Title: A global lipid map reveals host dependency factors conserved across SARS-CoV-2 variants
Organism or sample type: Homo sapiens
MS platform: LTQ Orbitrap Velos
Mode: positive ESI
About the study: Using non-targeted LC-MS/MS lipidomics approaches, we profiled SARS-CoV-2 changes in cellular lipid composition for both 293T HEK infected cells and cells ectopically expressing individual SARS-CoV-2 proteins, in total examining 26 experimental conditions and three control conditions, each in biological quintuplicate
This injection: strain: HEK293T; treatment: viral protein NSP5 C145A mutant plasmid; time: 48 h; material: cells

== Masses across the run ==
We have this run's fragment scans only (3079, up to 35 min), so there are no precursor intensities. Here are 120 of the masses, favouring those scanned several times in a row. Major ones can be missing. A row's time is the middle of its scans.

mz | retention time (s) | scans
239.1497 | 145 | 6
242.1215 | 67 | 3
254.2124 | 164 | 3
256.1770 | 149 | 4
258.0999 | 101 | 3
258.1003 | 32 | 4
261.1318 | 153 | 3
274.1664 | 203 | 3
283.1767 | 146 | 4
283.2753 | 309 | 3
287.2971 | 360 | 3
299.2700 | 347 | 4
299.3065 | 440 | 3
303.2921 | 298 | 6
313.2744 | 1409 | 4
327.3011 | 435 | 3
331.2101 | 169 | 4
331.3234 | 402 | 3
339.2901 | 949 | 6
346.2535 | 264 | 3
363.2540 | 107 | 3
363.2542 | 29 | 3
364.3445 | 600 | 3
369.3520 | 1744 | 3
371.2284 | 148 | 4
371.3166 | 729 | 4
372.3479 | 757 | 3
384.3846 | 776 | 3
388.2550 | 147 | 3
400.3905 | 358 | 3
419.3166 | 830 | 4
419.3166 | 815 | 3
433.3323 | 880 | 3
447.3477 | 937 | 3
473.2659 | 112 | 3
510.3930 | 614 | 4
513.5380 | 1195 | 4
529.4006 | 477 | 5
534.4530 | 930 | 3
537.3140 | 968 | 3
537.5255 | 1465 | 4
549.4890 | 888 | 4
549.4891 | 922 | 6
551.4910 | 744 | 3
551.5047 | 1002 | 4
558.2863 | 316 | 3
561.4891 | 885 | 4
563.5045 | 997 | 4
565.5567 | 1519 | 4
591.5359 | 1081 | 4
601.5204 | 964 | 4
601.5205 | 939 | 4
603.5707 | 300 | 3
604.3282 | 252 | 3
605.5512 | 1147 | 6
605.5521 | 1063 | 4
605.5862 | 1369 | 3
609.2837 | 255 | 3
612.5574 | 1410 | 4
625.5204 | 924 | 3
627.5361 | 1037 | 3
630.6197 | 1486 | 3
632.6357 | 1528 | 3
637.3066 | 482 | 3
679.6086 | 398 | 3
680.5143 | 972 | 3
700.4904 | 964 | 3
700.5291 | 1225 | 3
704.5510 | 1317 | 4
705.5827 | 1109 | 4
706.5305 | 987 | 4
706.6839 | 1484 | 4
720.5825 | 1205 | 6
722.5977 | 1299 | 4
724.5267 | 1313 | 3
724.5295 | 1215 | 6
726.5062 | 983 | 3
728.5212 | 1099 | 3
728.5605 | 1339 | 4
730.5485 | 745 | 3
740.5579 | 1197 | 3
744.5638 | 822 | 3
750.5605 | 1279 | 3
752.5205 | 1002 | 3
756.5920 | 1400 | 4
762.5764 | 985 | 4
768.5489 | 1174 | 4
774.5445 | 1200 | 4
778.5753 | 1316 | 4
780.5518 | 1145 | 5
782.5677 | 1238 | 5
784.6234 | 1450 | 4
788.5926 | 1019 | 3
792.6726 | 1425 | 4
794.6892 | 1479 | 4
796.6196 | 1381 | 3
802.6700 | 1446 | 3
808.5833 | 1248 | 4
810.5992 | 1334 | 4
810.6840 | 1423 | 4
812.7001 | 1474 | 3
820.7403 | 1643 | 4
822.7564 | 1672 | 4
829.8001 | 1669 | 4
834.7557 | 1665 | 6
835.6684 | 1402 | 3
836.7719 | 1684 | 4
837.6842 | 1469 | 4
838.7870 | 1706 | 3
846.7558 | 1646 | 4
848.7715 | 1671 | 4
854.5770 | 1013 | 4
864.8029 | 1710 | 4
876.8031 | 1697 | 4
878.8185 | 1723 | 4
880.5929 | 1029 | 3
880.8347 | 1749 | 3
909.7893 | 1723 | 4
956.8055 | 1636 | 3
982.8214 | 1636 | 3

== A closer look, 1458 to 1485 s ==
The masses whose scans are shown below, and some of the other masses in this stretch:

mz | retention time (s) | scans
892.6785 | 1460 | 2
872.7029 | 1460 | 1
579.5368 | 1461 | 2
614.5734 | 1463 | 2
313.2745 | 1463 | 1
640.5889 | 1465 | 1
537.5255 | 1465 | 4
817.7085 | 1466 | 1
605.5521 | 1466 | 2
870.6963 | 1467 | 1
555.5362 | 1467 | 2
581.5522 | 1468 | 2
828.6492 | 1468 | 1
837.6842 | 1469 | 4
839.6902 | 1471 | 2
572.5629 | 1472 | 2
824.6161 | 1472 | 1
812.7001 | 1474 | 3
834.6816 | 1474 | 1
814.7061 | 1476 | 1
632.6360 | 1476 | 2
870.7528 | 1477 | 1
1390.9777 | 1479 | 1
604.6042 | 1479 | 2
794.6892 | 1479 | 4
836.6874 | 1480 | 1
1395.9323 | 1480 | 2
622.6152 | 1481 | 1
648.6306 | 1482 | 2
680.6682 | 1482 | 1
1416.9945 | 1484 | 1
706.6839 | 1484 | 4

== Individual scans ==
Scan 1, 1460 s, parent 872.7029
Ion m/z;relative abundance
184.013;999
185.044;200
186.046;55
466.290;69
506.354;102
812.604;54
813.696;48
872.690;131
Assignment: Tentative composition C50H97NO8P+. The selected precursor is its M+2 isotope peak. (p = 0.74)

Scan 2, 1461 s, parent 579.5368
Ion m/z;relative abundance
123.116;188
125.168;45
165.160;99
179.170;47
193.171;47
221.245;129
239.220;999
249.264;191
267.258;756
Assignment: Composition C37H71O4+; not identified further. A better scan would help confirm this. Some main peaks are unassigned, so the spectrum may be mixed.

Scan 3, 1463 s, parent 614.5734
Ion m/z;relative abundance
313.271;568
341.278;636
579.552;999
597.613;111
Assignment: Tentative composition C37H76NO5+. Some main peaks are unassigned, so the spectrum may be mixed.

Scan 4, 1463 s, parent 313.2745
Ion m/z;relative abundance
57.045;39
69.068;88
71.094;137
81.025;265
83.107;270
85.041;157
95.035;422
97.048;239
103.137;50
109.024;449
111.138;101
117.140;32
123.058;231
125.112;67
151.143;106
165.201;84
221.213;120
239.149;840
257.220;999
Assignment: Tentative composition C19H37O3+. A better scan would help confirm this. Some main peaks are unassigned, so the spectrum may be mixed.

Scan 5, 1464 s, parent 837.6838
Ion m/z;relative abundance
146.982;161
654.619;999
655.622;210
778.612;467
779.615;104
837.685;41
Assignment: Likely formula C47H95N2O6P ([M+Na]+, ion C47H95N2NaO6P+). (p = 0.99).
Fragment ions: 146.982: C2H5NaO4P+; 778.612: C44H86NNaO6P+ loss of C3H9N; 837.685: C47H95N2NaO6P+ (precursor)

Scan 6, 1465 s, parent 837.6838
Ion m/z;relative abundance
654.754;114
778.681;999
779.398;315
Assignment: Tentative composition C47H95N2NaO6P+.

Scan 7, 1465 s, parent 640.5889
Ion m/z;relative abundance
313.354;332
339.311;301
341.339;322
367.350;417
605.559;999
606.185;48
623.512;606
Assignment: Tentative composition C39H78NO5+.

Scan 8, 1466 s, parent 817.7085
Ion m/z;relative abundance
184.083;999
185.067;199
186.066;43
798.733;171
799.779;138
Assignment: Tentative composition C47H96N2O6P+. The selected precursor is its M+2 isotope peak.

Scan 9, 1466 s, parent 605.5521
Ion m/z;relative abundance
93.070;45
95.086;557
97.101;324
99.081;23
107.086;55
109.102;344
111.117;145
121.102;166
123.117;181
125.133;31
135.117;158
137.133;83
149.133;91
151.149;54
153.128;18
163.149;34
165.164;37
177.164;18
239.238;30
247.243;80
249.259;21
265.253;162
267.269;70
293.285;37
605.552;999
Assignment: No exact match. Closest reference: DG 34:1 ([M+H-H2O]+ 577.5190), shifted by +28.0313 (+C2H4). 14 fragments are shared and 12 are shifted. That gives C39H73O4+. The link is tentative.
Fragment ions: 93.070: C7H9+; 95.086: C7H11+; 97.101: C7H13+; 99.081: C6H11O+; 107.086: C8H11+; 109.102: C8H13+; 111.117: C8H15+; 121.102: C9H13+; 123.117: C9H15+; 125.133: C9H17+; 135.117: C10H15+; 137.133: C10H17+; 149.133: C11H17+; 151.149: C11H19+; 163.149: C12H19+; 165.164: C12H21+; 177.164: C13H21+; 239.238: C16H31O+; 247.243: C18H31+; 265.253: C18H33O+; 267.269: C18H35O+; 293.285: C20H37O+; 605.552: C39H73O4+ (precursor)

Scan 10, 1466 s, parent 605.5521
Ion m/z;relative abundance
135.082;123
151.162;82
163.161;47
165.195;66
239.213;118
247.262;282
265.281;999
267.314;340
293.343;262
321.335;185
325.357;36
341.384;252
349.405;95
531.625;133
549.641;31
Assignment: Tentative composition C39H73O4+. A better scan would help confirm this. Some main peaks are unassigned, so the spectrum may be mixed.

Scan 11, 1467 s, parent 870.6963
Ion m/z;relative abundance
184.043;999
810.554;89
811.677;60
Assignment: Tentative composition C50H97NO8P+. A better scan would help confirm this.

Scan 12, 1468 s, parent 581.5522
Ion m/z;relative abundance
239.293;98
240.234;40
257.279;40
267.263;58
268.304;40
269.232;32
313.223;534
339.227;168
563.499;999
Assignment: Tentative composition C37H73O4+. Another ion of the same compound would help confirm this. Some main peaks are unassigned, so the spectrum may be mixed.

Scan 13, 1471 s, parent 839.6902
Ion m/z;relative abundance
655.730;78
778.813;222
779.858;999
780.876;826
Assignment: Tentative composition C47H95N2NaO6P+. The selected precursor is its M+2 isotope peak.

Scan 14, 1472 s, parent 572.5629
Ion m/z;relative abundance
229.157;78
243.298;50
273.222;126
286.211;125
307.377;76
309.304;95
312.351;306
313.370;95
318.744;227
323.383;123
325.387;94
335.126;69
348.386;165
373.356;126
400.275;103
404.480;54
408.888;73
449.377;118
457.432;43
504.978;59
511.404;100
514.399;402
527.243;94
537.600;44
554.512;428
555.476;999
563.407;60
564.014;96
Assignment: Tentative composition C35H74NO4+. A better scan would help confirm this.

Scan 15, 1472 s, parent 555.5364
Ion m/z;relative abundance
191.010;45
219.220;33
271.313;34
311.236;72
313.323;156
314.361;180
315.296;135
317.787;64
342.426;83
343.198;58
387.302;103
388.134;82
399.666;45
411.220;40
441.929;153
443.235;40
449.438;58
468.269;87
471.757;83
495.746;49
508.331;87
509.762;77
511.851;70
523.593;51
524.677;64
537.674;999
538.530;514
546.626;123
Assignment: Tentative composition C35H71O4+. Another ion of the same compound would help confirm this. Some main peaks are unassigned, so the spectrum may be mixed.

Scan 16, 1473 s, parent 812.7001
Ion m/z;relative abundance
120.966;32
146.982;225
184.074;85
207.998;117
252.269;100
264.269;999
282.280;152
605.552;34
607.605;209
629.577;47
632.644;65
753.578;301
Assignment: Level 3: HexCer 18:1;O2/24:0 | C48H93NO8 | [M+H]+. Double-bond positions are not determined.
Fragment ions: 252.269: C17H34N+; 264.269: C18H34N+; 282.280: C18H36NO+; 607.605: C40H79O3+

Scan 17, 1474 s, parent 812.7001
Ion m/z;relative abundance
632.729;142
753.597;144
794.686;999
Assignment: Probably HexCer 42:1;O2, C48H93NO8, as [M+H]+. (p = 0.74).
Fragment ions: 794.686: C48H92NO7+ loss of H2O

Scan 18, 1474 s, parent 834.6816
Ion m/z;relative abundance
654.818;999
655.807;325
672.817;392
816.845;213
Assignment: Elutes with scan 16, and together they fit one molecule, C48H93NO8, as [M+H]+ there and [M+Na]+ here. So this ion is probably C48H93NNaO8+.

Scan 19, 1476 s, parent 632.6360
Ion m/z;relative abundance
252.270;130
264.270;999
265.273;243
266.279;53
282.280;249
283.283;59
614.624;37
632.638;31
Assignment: Lipid: Cer 18:1;O2/24:0 (C42H83NO3, [M+H-H2O]+).
Fragment ions: 252.270: C17H34N+; 264.270: C18H34N+; 282.280: C18H36NO+; 632.638: C42H82NO2+ (precursor)

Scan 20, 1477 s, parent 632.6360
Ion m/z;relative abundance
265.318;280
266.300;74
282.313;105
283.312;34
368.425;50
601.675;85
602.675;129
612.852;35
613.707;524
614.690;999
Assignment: Composition C42H82NO2+; not identified further. A better scan would help confirm this. Some main peaks are unassigned, so the spectrum may be mixed.

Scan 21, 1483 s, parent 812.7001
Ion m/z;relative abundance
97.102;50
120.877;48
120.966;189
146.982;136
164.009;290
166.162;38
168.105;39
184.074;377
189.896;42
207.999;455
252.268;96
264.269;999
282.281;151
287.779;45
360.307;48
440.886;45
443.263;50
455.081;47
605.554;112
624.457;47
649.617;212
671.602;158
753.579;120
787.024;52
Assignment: Level 3: HexCer 18:1;O2/24:0 | C48H93NO8 | [M+H]+.
Fragment ions: 97.102: C7H13+; 264.269: C18H34N+; 282.281: C18H36NO+; 605.554: C39H73O4+; 649.617: C45H79NO+•

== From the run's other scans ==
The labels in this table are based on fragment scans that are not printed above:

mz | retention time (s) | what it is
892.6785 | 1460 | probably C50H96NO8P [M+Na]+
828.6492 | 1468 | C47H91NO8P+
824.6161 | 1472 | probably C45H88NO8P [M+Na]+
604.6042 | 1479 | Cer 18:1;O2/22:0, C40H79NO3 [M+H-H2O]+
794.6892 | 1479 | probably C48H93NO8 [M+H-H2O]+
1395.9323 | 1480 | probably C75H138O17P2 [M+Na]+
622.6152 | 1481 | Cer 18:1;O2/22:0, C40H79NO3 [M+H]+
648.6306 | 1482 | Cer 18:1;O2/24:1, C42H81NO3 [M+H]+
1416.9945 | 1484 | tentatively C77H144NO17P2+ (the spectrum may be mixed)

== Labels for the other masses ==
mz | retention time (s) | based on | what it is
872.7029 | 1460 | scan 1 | perhaps an isotope peak of C50H97NO8P+
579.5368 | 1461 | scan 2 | probably C37H71O4+ (the spectrum may be mixed)
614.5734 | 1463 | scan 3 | tentatively C37H76NO5+ (the spectrum may be mixed)
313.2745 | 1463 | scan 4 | tentatively C19H37O3+ (the spectrum may be mixed)
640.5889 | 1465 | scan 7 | tentatively C39H78NO5+
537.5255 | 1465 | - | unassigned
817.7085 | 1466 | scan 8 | perhaps an isotope peak of C47H96N2O6P+
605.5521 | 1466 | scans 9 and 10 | C39H73O4+
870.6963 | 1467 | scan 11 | tentatively C50H97NO8P+
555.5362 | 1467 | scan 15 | tentatively C35H71O4+ (the spectrum may be mixed)
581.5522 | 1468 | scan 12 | tentatively C37H73O4+ (the spectrum may be mixed)
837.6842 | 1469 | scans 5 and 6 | probably C47H95N2O6P [M+Na]+
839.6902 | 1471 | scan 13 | perhaps an isotope peak of C47H95N2NaO6P+
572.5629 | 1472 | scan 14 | tentatively C35H74NO4+
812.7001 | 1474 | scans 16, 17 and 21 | HexCer 18:1;O2/24:0, C48H93NO8 [M+H]+
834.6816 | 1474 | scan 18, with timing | probably [M+Na]+ of the molecule that gives 812.7001 (HexCer 18:1;O2/24:0)
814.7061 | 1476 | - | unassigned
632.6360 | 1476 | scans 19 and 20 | Cer 18:1;O2/24:0, C42H83NO3 [M+H-H2O]+
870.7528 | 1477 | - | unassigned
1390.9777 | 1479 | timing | probably [M+NH4]+ of the molecule that gives 1395.9323 (C75H138O17P2)
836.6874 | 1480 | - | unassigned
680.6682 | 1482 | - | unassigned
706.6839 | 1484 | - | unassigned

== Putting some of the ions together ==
- At 1474 s, 2 masses probably come from one molecule, HexCer 18:1;O2/24:0 (C48H93NO8): 812.7001 [M+H]+ and 834.6816 [M+Na]+.
- At 1480 s, 2 masses probably come from one molecule, C75H138O17P2: 1395.9323 [M+Na]+ and 1390.9777 [M+NH4]+.